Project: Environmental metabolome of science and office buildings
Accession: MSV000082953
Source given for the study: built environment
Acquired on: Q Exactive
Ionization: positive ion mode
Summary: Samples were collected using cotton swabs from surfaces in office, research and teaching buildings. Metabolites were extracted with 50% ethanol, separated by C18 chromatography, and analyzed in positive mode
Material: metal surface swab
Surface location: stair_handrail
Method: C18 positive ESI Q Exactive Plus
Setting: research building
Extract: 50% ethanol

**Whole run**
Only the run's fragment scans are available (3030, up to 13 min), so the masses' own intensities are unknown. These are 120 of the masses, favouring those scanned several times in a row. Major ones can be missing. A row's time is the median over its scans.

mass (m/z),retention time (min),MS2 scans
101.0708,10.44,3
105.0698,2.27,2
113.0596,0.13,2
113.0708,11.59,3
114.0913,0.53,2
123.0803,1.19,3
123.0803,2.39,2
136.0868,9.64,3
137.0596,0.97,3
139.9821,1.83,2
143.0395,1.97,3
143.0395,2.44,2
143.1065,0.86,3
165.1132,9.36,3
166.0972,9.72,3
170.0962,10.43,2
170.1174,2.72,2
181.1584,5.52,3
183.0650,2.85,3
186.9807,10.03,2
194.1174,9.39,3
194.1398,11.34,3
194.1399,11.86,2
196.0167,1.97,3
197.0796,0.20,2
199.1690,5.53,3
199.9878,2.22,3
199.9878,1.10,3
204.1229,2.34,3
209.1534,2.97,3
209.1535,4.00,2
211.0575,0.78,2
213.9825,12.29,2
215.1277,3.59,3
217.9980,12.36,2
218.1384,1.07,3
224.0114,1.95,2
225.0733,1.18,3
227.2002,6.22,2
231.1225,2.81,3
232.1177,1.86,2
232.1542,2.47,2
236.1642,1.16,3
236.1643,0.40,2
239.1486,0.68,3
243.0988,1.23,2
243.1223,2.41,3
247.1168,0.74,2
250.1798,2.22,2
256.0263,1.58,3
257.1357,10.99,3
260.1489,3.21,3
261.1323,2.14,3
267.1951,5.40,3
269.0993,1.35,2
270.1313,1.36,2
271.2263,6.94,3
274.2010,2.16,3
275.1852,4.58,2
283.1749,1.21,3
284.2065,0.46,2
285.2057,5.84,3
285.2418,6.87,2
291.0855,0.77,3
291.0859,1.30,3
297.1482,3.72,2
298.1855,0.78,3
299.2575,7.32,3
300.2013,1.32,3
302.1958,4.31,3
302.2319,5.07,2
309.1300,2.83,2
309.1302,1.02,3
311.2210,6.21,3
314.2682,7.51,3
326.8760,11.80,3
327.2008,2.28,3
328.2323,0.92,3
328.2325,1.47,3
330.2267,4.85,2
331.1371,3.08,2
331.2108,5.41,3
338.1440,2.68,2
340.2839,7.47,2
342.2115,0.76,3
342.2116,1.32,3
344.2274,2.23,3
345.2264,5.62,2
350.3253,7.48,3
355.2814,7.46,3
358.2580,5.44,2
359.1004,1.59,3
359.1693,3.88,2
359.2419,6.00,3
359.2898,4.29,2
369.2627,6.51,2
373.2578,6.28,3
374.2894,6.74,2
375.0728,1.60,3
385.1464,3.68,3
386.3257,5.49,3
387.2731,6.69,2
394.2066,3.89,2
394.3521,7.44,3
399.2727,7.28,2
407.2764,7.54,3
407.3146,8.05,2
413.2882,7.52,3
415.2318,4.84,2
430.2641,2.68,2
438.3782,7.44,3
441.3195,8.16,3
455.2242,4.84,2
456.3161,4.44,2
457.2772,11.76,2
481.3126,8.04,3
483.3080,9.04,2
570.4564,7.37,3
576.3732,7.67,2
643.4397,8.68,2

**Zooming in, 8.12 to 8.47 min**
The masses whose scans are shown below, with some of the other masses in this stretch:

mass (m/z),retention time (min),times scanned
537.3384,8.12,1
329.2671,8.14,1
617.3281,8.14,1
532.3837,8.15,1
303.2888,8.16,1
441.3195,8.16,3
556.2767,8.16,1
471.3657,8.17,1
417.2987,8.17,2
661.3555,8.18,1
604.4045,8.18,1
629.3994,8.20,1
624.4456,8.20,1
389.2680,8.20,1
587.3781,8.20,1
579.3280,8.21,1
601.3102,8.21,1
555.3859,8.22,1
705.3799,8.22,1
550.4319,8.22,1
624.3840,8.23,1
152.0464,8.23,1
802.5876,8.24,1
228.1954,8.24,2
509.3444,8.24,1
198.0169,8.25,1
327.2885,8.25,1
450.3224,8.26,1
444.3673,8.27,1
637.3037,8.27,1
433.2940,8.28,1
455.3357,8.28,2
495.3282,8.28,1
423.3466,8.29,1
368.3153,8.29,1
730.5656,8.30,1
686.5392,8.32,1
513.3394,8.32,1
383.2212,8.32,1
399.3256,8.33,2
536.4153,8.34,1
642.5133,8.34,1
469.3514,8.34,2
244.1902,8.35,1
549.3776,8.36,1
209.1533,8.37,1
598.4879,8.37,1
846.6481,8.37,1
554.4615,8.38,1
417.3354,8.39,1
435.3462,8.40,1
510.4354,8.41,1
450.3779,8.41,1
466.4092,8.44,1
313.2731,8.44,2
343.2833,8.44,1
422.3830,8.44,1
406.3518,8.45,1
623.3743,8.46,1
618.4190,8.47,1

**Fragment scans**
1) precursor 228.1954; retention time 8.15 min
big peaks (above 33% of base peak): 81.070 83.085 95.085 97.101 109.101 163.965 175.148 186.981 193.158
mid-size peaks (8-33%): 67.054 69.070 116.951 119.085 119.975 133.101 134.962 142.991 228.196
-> Ion formula C13H26NO2+; adduct and structure open.
Peak formulas, by exact mass:
  67.054 C5H7+
  69.070 C5H9+
  81.070 C6H9+
  83.085 C6H11+
  95.085 C7H11+
  97.101 C7H13+
  109.101 C8H13+
  119.085 C9H11+
  133.101 C10H13+
  175.148 C13H19+ (loss of 2 H2O + NH3)
  193.158 C13H21O+ (loss of H2O + NH3)
  228.196 C13H26NO2+ precursor

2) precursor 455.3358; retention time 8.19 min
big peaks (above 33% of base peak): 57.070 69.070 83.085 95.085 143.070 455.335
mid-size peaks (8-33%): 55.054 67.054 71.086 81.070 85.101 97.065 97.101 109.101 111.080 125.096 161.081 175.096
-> Level 4: C26H47O6+.
Peak formulas, by exact mass:
  55.054 C4H7+
  57.070 C4H9+
  67.054 C5H7+
  69.070 C5H9+
  71.086 C5H11+
  81.070 C6H9+
  83.085 C6H11+
  85.101 C6H13+
  95.085 C7H11+
  97.065 C6H9O+
  97.101 C7H13+
  109.101 C8H13+
  111.080 C7H11O+
  125.096 C8H13O+
  143.070 C7H11O3+
  161.081 C7H13O4+
  175.096 C8H15O4+
  455.335 C26H47O6+ precursor

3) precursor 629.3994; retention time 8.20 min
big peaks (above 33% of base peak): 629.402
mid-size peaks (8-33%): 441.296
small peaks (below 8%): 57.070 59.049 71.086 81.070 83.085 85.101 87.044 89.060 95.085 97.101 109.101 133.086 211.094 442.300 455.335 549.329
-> By mass alone: 133.086 C6H13O3+, 109.101 C8H13+, 97.101 C7H13+, 95.085 C7H11+, 89.060 C4H9O2+, 87.044 C4H7O2+, 85.101 C6H13+, 83.085 C6H11+, 81.070 C6H9+, 71.086 C5H11+, 59.049 C3H7O+, 57.070 C4H9+.

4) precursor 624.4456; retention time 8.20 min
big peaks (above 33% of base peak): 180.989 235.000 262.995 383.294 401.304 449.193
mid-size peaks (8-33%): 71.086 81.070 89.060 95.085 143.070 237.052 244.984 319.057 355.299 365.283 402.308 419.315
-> By mass alone: 143.070 C7H11O3+, 95.085 C7H11+, 89.060 C4H9O2+, 81.070 C6H9+, 71.086 C5H11+.

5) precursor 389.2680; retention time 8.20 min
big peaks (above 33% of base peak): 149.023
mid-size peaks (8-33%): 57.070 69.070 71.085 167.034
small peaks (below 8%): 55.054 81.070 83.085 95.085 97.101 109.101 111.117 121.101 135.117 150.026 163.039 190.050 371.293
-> C24H37O4+; most likely C24H36O4 as [M+H]+. No structure assigned. Likely class: Benzene and substituted derivatives.
Peak formulas, by exact mass:
  57.070 C4H9+
  69.070 C5H9+
  71.085 C5H11+
  149.023 C8H5O3+
  167.034 C8H7O4+
Chance of each structure for C24H36O4 [M+H]+:
  2-O-(2-cyclohexylethyl) 1-O-octyl benzene-1,2-dicarboxylate, CCCCCCCCOC(=O)c1ccccc1C(=O)OCCC1CCCCC1, p=0.14
  CCCCC(CC)COC(=O)c1ccccc1C(=O)OCCC1CCCCC1, p=0.14
  2-O-(2-ethylcyclohexyl) 1-O-octyl benzene-1,2-dicarboxylate, CCCCCCCCOC(=O)c1ccccc1C(=O)OC1CCCCC1CC, p=0.05
  none of these, p=0.67

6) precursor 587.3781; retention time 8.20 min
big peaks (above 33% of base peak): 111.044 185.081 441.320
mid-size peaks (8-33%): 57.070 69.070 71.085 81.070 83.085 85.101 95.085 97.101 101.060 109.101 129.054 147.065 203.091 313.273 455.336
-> Tentative composition C31H55O10+.
Peak formulas, by exact mass:
  57.070 C4H9+
  69.070 C5H9+
  71.085 C5H11+
  81.070 C6H9+
  83.085 C6H11+
  85.101 C6H13+
  95.085 C7H11+
  97.101 C7H13+
  101.060 C5H9O2+
  109.101 C8H13+
  111.044 C6H7O2+
  129.054 C6H9O3+
  147.065 C6H11O4+
  185.081 C9H13O4+
  203.091 C9H15O5+
  313.273 C19H37O3+
  441.320 C25H45O6+
  455.336 C26H47O6+

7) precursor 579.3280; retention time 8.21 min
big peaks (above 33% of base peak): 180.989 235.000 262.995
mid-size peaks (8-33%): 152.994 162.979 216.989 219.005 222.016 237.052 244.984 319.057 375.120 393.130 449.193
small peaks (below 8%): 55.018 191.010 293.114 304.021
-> Tentative composition C28H52O10P+.
Peak formulas, by exact mass:
  55.018 C3H3O+
  152.994 C3H6O5P+
  162.979 C4H4O5P+
  180.989 C4H6O6P+
  191.010 C6H8O5P+
  216.989 C7H6O6P+
  219.005 C7H8O6P+
  235.000 C7H8O7P+
  237.052 C8H14O6P+
  244.984 C8H6O7P+
  262.995 C8H8O8P+
  293.114 C12H22O6P+
  393.130 C16H26O9P+
  449.193 C20H34O9P+

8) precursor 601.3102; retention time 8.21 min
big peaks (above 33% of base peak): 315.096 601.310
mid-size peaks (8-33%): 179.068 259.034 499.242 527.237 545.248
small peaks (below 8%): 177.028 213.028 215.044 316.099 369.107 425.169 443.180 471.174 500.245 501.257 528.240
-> C28H51NaO10P+; most likely C28H51O10P as [M+Na]+. No structure assigned.
Peak formulas, by exact mass:
  177.028 C4H11NaO4P+
  179.068 C8H12NaO3+
  213.028 C7H11NaO4P+
  215.044 C7H13NaO4P+
  259.034 C8H13NaO6P+
  315.096 C12H21NaO6P+
  369.107 C15H23NaO7P+
  425.169 C19H31NaO7P+
  443.180 C19H33NaO8P+
  471.174 C20H33NaO9P+
  499.242 C23H41NaO8P+
  501.257 C23H43NaO8P+
  527.237 C24H41NaO9P+ (loss of C4H10O)
  545.248 C24H43NaO10P+ (loss of C4H8)
  601.310 C28H51NaO10P+ precursor

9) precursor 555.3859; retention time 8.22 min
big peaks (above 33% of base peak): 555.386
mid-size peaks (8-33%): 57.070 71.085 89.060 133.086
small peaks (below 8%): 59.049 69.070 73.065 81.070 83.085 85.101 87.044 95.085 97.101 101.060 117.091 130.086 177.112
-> By mass alone: 133.086 C6H13O3+, 130.086 C6H12NO2+, 117.091 C6H13O2+, 101.060 C5H9O2+, 97.101 C7H13+, 95.085 C7H11+, 89.060 C4H9O2+, 87.044 C4H7O2+, 85.101 C6H13+, 83.085 C6H11+, 81.070 C6H9+, 73.065 C4H9O+, 71.085 C5H11+, 69.070 C5H9+, 59.049 C3H7O+, 57.070 C4H9+.

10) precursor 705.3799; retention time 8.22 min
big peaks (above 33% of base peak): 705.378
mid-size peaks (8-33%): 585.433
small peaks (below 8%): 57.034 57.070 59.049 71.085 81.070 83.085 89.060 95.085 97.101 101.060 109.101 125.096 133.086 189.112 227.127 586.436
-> By mass alone: 133.086 C6H13O3+, 125.096 C8H13O+, 109.101 C8H13+, 101.060 C5H9O2+, 97.101 C7H13+, 95.085 C7H11+, 89.060 C4H9O2+, 83.085 C6H11+, 81.070 C6H9+, 71.085 C5H11+, 59.049 C3H7O+, 57.070 C4H9+, 57.034 C3H5O+.

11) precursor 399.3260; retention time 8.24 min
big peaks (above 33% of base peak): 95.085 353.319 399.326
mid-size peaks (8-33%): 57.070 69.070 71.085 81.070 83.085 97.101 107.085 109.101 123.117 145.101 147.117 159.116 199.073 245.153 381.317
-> Ion formula C27H43O2+; adduct and structure open.
Peak formulas, by exact mass:
  57.070 C4H9+
  69.070 C5H9+
  71.085 C5H11+
  81.070 C6H9+
  83.085 C6H11+
  95.085 C7H11+
  97.101 C7H13+
  107.085 C8H11+
  109.101 C8H13+
  123.117 C9H15+
  145.101 C11H13+
  147.117 C11H15+
  159.116 C12H15+
  245.153 C16H21O2+
  353.319 C26H41+ (loss of CH2O2)
  399.326 C27H43O2+ precursor

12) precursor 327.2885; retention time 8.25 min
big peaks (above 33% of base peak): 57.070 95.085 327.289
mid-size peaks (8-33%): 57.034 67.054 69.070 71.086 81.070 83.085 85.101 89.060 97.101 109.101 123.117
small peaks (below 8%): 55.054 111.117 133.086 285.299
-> Tentatively the lipid MG 17:0 (C20H40O4, [M+H-H2O]+).
Peak formulas, by exact mass:
  55.054 C4H7+
  57.034 C3H5O+
  57.070 C4H9+
  67.054 C5H7+
  69.070 C5H9+
  71.086 C5H11+
  81.070 C6H9+
  83.085 C6H11+
  85.101 C6H13+
  95.085 C7H11+
  97.101 C7H13+
  109.101 C8H13+
  111.117 C8H15+
  123.117 C9H15+
  327.289 C20H39O3+ precursor

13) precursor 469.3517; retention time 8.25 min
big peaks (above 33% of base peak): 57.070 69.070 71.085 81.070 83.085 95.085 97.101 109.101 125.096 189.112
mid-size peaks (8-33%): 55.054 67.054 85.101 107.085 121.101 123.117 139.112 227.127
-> Tentative composition C27H49O6+.
Peak formulas, by exact mass:
  55.054 C4H7+
  57.070 C4H9+
  67.054 C5H7+
  69.070 C5H9+
  71.085 C5H11+
  81.070 C6H9+
  83.085 C6H11+
  85.101 C6H13+
  95.085 C7H11+
  97.101 C7H13+
  107.085 C8H11+
  109.101 C8H13+
  121.101 C9H13+
  123.117 C9H15+
  125.096 C8H13O+
  139.112 C9H15O+
  189.112 C9H17O4+
  227.127 C12H19O4+

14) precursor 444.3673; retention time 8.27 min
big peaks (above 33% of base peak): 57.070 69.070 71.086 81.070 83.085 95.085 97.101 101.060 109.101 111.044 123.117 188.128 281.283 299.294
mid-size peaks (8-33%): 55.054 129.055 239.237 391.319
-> Tentative composition C25H50NO5+.
Peak formulas, by exact mass:
  55.054 C4H7+
  57.070 C4H9+
  69.070 C5H9+
  71.086 C5H11+
  81.070 C6H9+
  83.085 C6H11+
  95.085 C7H11+
  97.101 C7H13+
  101.060 C5H9O2+
  109.101 C8H13+
  111.044 C6H7O2+
  123.117 C9H15+
  129.055 C6H9O3+
  188.128 C9H18NO3+
  239.237 C16H31O+
  281.283 C19H37O+
  299.294 C19H39O2+
  391.319 C25H43O3+ (loss of 2 H2O + NH3)

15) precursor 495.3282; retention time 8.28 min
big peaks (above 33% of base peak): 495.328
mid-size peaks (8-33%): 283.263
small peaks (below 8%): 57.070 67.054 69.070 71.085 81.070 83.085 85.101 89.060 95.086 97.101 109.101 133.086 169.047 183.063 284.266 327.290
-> Ion formula C26H48NaO7+; adduct and structure open. Another ion of the same compound would help confirm this.
Peak formulas, by exact mass:
  57.070 C4H9+
  67.054 C5H7+
  69.070 C5H9+
  71.085 C5H11+
  81.070 C6H9+
  83.085 C6H11+
  85.101 C6H13+
  95.086 C7H11+
  97.101 C7H13+
  109.101 C8H13+
  169.047 C6H10NaO4+
  183.063 C7H12NaO4+
  283.263 C18H35O2+
  495.328 C26H48NaO7+ precursor

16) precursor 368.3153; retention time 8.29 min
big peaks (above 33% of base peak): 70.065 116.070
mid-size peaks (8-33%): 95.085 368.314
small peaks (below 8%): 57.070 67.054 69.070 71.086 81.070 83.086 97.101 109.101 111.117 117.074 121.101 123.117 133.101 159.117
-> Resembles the [M+H-H2O]+ spectrum of 3-hydroxyhexadecanoyl proline (CCCCCCCCCCCCCC(O)CC(=O)N1CCCC1C(=O)O, m/z 352.2846); the precursor differs by +CH4. 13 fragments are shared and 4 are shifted. Ion formula C22H42NO3+.
Peak formulas, by exact mass:
  57.070 C4H9+
  67.054 C5H7+
  69.070 C5H9+
  70.065 C4H8N+
  71.086 C5H11+
  81.070 C6H9+
  83.086 C6H11+
  95.085 C7H11+
  97.101 C7H13+
  109.101 C8H13+
  111.117 C8H15+
  116.070 C5H10NO2+
  121.101 C9H13+
  123.117 C9H15+
  368.314 C22H42NO3+ precursor

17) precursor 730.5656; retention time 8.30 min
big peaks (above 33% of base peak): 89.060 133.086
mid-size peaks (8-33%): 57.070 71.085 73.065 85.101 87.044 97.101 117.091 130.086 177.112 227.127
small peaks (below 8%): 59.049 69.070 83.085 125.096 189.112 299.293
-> Tentative composition C37H80NO12+.
Peak formulas, by exact mass:
  57.070 C4H9+
  59.049 C3H7O+
  69.070 C5H9+
  71.085 C5H11+
  73.065 C4H9O+
  83.085 C6H11+
  85.101 C6H13+
  87.044 C4H7O2+
  89.060 C4H9O2+
  97.101 C7H13+
  117.091 C6H13O2+
  125.096 C8H13O+
  133.086 C6H13O3+
  177.112 C8H17O4+
  189.112 C9H17O4+
  227.127 C12H19O4+
  299.293 C19H39O2+
Chance of each structure for C37H76O12 [M+NH4]+:
  CCCCCCCCCCCCCCCOCCOCCOCCOCCOCCOCCOCCOCCOCCOCCOCCO, p=0.50
  none of these, p=0.50

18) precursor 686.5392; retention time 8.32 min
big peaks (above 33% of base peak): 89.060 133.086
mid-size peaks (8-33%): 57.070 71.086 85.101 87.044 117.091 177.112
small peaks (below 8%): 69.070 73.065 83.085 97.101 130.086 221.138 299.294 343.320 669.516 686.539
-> Tentatively CCCCCCCCCCCCCCCOCCOCCOCCOCCOCCOCCOCCOCCOCCOCCO or a related isomer (C35H72O11, [M+NH4]+).
Peak formulas, by exact mass:
  57.070 C4H9+
  71.086 C5H11+
  73.065 C4H9O+
  83.085 C6H11+
  85.101 C6H13+
  87.044 C4H7O2+
  89.060 C4H9O2+
  97.101 C7H13+
  117.091 C6H13O2+
  133.086 C6H13O3+
  177.112 C8H17O4+
  299.294 C19H39O2+
  669.516 C35H73O11+ (loss of NH3)
  686.539 C35H76NO11+ precursor
Chance of each structure for C35H72O11 [M+NH4]+:
  CCCCCCCCCCCCCCCOCCOCCOCCOCCOCCOCCOCCOCCOCCOCCO, p=0.40
  none of these, p=0.60

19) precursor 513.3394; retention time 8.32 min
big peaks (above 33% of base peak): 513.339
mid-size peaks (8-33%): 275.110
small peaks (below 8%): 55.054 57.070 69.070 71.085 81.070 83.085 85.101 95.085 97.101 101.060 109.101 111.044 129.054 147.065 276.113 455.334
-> Tentatively CCCCCCCCCCCCCCCC(=O)OCCOCCOCCOCCOCC(=O)O or a related isomer (C26H50O8, [M+Na]+).
Peak formulas, by exact mass:
  55.054 C4H7+
  57.070 C4H9+
  69.070 C5H9+
  71.085 C5H11+
  81.070 C6H9+
  83.085 C6H11+
  85.101 C6H13+
  95.085 C7H11+
  97.101 C7H13+
  101.060 C5H9O2+
  109.101 C8H13+
  111.044 C6H7O2+
  129.054 C6H9O3+
  147.065 C6H11O4+
  275.110 C10H20NaO7+
  455.334 C24H48NaO6+ (loss of C2H2O2)
  513.339 C26H50NaO8+ precursor

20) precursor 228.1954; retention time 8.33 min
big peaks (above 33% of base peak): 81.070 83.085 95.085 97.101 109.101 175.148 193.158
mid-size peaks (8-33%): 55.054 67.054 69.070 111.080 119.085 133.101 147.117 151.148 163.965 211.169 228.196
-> Ion formula C13H26NO2+; adduct and structure open.
Peak formulas, by exact mass:
  55.054 C4H7+
  67.054 C5H7+
  69.070 C5H9+
  81.070 C6H9+
  83.085 C6H11+
  95.085 C7H11+
  97.101 C7H13+
  109.101 C8H13+
  111.080 C7H11O+
  119.085 C9H11+
  133.101 C10H13+
  147.117 C11H15+
  151.148 C11H19+ (loss of C2H7NO2)
  175.148 C13H19+ (loss of 2 H2O + NH3)
  193.158 C13H21O+ (loss of H2O + NH3)
  211.169 C13H23O2+ (loss of NH3)
  228.196 C13H26NO2+ precursor

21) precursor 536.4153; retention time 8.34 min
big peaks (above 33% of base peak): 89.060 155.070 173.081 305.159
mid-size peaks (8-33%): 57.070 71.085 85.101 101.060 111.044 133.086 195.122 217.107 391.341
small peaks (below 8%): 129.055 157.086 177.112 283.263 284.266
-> C28H58NO8+; most likely C28H54O8 as [M+NH4]+. No structure assigned. Likely class: Fatty Acyls.
Peak formulas, by exact mass:
  57.070 C4H9+
  71.085 C5H11+
  85.101 C6H13+
  101.060 C5H9O2+
  111.044 C6H7O2+
  129.055 C6H9O3+
  155.070 C8H11O3+
  157.086 C8H13O3+
  173.081 C8H13O4+
  195.122 C8H19O5+
  217.107 C10H17O5+
  283.263 C18H35O2+
  391.341 C22H47O5+
Chance of each structure for C28H54O8 [M+NH4]+:
  CCCCCCCCCCCCCCOCCOCCOCCOCCOC(=O)CCCCC(=O)O (in silico), p=0.18
  none of these, p=0.82

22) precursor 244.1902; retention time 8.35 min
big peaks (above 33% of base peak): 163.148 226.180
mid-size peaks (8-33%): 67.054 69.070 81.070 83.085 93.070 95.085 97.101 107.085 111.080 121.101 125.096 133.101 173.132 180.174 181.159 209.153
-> Ion formula C13H26NO3+; adduct and structure open. Likely class: Fatty Acyls.
Peak formulas, by exact mass:
  67.054 C5H7+
  69.070 C5H9+
  81.070 C6H9+
  83.085 C6H11+
  93.070 C7H9+
  95.085 C7H11+
  97.101 C7H13+
  107.085 C8H11+
  111.080 C7H11O+
  121.101 C9H13+
  125.096 C8H13O+
  133.101 C10H13+
  163.148 C12H19+
  173.132 C13H17+
  180.174 C12H22N+ (loss of CH2O2 + H2O)
  181.159 C12H21O+ (loss of CH5NO2)
  209.153 C13H21O2+ (loss of H2O + NH3)
  226.180 C13H24NO2+ (loss of H2O)

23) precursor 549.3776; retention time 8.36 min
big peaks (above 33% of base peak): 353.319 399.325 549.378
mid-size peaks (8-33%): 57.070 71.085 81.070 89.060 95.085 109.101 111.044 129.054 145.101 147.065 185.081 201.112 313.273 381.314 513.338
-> Ion formula C32H53O7+; adduct and structure open. Likely class: Steroids and steroid derivatives.
Peak formulas, by exact mass:
  57.070 C4H9+
  71.085 C5H11+
  81.070 C6H9+
  95.085 C7H11+
  109.101 C8H13+
  111.044 C6H7O2+
  129.054 C6H9O3+
  145.101 C11H13+
  147.065 C6H11O4+
  185.081 C9H13O4+
  201.112 C10H17O4+
  313.273 C19H37O3+
  353.319 C26H41+
  381.314 C27H41O+
  399.325 C27H43O2+
  549.378 C32H53O7+ precursor

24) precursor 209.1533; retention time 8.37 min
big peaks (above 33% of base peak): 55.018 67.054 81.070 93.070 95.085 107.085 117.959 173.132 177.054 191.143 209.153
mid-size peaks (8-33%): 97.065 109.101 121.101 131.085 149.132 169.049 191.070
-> Ion formula C13H21O2+; adduct and structure open.
Peak formulas, by exact mass:
  55.018 C3H3O+
  67.054 C5H7+
  81.070 C6H9+
  93.070 C7H9+
  95.085 C7H11+
  97.065 C6H9O+
  107.085 C8H11+
  109.101 C8H13+
  121.101 C9H13+ (loss of C4H8O2)
  131.085 C10H11+
  149.132 C11H17+ (loss of C2H4O2)
  173.132 C13H17+ (loss of 2 H2O)
  191.143 C13H19O+ (loss of H2O)
  209.153 C13H21O2+ precursor

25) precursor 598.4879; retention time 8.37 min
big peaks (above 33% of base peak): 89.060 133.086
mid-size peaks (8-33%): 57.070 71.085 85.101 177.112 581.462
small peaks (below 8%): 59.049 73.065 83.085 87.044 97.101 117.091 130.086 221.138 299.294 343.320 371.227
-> Ion formula C31H68NO9+; adduct and structure open. Likely class: Organooxygen compounds.
Peak formulas, by exact mass:
  57.070 C4H9+
  59.049 C3H7O+
  71.085 C5H11+
  73.065 C4H9O+
  83.085 C6H11+
  85.101 C6H13+
  87.044 C4H7O2+
  97.101 C7H13+
  117.091 C6H13O2+
  299.294 C19H39O2+
  371.227 C16H35O9+
  581.462 C31H65O9+ (loss of NH3)

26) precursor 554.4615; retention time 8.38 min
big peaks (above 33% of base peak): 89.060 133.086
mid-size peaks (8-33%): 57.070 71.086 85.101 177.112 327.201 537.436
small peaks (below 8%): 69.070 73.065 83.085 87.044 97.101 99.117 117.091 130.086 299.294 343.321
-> Ion formula C29H64NO8+; adduct and structure open. Likely class: Organooxygen compounds.
Peak formulas, by exact mass:
  57.070 C4H9+
  71.086 C5H11+
  73.065 C4H9O+
  83.085 C6H11+
  85.101 C6H13+
  87.044 C4H7O2+
  97.101 C7H13+
  117.091 C6H13O2+
  299.294 C19H39O2+
  327.201 C14H31O8+
  537.436 C29H61O8+ (loss of NH3)

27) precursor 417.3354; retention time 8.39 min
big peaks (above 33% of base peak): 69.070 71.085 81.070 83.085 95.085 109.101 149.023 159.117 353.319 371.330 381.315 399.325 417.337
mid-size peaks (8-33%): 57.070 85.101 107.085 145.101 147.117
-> Ion formula C27H45O3+; adduct and structure open.
Peak formulas, by exact mass:
  57.070 C4H9+
  69.070 C5H9+
  71.085 C5H11+
  81.070 C6H9+
  83.085 C6H11+
  85.101 C6H13+
  95.085 C7H11+
  107.085 C8H11+
  109.101 C8H13+
  145.101 C11H13+
  147.117 C11H15+
  149.023 C8H5O3+
  159.117 C12H15+
  353.319 C26H41+ (loss of CH2O2 + H2O)
  371.330 C26H43O+ (loss of CH2O2)
  381.315 C27H41O+ (loss of 2 H2O)
  399.325 C27H43O2+ (loss of H2O)
  417.337 C27H45O3+ precursor

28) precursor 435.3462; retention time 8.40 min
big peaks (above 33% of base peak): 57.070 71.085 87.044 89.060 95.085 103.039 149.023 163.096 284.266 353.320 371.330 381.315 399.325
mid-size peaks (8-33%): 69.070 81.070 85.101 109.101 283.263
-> C27H47O4+; most likely C27H46O4 as [M+H]+. No structure assigned.
Peak formulas, by exact mass:
  57.070 C4H9+
  69.070 C5H9+
  71.085 C5H11+
  81.070 C6H9+
  85.101 C6H13+
  87.044 C4H7O2+
  95.085 C7H11+
  103.039 C4H7O3+
  109.101 C8H13+
  149.023 C8H5O3+
  163.096 C7H15O4+
  283.263 C18H35O2+
  353.320 C26H41+
  371.330 C26H43O+ (loss of CH2O2 + H2O)
  381.315 C27H41O+ (loss of 3 H2O)
  399.325 C27H43O2+ (loss of 2 H2O)

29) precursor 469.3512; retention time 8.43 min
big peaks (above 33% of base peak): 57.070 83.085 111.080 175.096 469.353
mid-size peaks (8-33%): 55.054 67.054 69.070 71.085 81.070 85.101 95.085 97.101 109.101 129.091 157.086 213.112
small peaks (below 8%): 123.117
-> Tentative composition C27H49O6+.
Peak formulas, by exact mass:
  55.054 C4H7+
  57.070 C4H9+
  67.054 C5H7+
  69.070 C5H9+
  71.085 C5H11+
  81.070 C6H9+
  83.085 C6H11+
  85.101 C6H13+
  95.085 C7H11+
  97.101 C7H13+
  109.101 C8H13+
  111.080 C7H11O+
  123.117 C9H15+
  129.091 C7H13O2+
  157.086 C8H13O3+
  175.096 C8H15O4+
  213.112 C11H17O4+
  469.353 C27H49O6+ precursor

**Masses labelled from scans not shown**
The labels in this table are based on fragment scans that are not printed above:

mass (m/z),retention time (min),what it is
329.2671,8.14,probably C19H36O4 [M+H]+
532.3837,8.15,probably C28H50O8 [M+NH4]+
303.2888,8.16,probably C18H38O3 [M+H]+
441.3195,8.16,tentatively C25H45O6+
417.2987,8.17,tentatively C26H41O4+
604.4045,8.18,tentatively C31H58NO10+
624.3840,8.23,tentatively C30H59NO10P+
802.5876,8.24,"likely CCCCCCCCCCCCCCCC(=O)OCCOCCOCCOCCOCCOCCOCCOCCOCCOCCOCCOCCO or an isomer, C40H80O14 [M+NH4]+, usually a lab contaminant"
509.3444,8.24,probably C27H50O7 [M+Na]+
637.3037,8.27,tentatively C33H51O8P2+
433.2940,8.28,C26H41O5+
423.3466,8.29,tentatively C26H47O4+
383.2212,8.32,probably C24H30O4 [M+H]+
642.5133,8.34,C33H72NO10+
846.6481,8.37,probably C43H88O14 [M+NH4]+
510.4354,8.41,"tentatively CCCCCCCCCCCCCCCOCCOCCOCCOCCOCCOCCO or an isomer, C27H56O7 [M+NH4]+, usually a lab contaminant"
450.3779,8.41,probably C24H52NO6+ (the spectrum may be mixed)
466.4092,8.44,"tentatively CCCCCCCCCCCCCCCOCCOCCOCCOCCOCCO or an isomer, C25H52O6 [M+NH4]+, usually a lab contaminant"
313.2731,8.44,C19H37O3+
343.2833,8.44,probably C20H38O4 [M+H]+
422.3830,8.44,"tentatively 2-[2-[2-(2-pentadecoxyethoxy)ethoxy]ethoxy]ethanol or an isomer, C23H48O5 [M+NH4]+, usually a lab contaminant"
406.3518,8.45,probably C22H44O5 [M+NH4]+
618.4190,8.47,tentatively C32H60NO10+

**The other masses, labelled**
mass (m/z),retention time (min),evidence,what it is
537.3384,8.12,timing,probably [M+Na]+ of the molecule that gives 532.3837 (C28H50O8)
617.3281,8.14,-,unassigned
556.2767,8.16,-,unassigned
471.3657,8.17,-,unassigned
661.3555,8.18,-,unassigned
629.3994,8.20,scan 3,unassigned
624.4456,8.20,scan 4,unassigned
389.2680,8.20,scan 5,probably C24H36O4 [M+H]+
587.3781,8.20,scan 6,tentatively C31H55O10+
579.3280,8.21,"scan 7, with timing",probably [M+H]+ of the molecule that gives 601.3102 (C28H51O10P)
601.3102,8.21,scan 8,probably C28H51O10P [M+Na]+
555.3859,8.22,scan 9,unassigned
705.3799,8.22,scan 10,unassigned
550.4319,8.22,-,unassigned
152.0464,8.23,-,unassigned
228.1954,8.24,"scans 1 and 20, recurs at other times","C13H26NO2+ (perhaps background, or a peak's tail)"
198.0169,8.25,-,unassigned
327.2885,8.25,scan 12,"tentatively MG 17:0, C20H40O4 [M+H-H2O]+"
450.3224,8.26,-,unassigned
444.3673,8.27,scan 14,tentatively C25H50NO5+
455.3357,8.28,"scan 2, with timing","probably [M+H-2H2O]+ of the molecule that gives 513.3394 (tentatively CCCCCCCCCCCCCCCC(=O)OCCOCCOCCOCCOCC(=O)O or an isomer), usually a lab contaminant"
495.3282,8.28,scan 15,probably C26H48NaO7+
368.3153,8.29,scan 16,C22H42NO3+
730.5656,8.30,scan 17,tentatively C37H80NO12+
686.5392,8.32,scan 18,"tentatively CCCCCCCCCCCCCCCOCCOCCOCCOCCOCCOCCOCCOCCOCCOCCO or an isomer, C35H72O11 [M+NH4]+, usually a lab contaminant"
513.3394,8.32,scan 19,"tentatively CCCCCCCCCCCCCCCC(=O)OCCOCCOCCOCCOCC(=O)O or an isomer, C26H50O8 [M+Na]+, usually a lab contaminant"
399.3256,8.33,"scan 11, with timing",probably [M+H-2H2O]+ of the molecule that gives 435.3462 (C27H46O4)
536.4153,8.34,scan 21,probably C28H54O8 [M+NH4]+
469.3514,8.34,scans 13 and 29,tentatively C27H49O6+
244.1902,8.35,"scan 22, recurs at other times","C13H26NO3+ (perhaps background, or a peak's tail)"
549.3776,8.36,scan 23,C32H53O7+
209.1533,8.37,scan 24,C13H21O2+
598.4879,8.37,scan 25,"C31H68NO9+, in a PEG-type series, so probably a contaminant"
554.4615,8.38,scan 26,"C29H64NO8+, in a PEG-type series, so probably a contaminant"
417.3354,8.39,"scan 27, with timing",probably [M+H-H2O]+ of the molecule that gives 435.3462 (C27H46O4)
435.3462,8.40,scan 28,probably C27H46O4 [M+H]+
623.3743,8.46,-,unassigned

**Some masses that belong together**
- At 8.15 min, 2 masses probably come from one molecule, C28H50O8: 532.3837 [M+NH4]+ and 537.3384 [M+Na]+.
- At 8.21 min, 2 masses probably come from one molecule, C28H51O10P: 601.3102 [M+Na]+ and 579.3280 [M+H]+.
- At 8.32 min, 2 masses probably come from one molecule, tentatively CCCCCCCCCCCCCCCC(=O)OCCOCCOCCOCCOCC(=O)O or an isomer (C26H50O8), usually a lab contaminant: 513.3394 [M+Na]+ and 455.3357 [M+H-2H2O]+.
- At 8.40 min, 3 masses probably come from one molecule, C27H46O4: 435.3462 [M+H]+, 417.3354 [M+H-H2O]+ and 399.3256 [M+H-2H2O]+.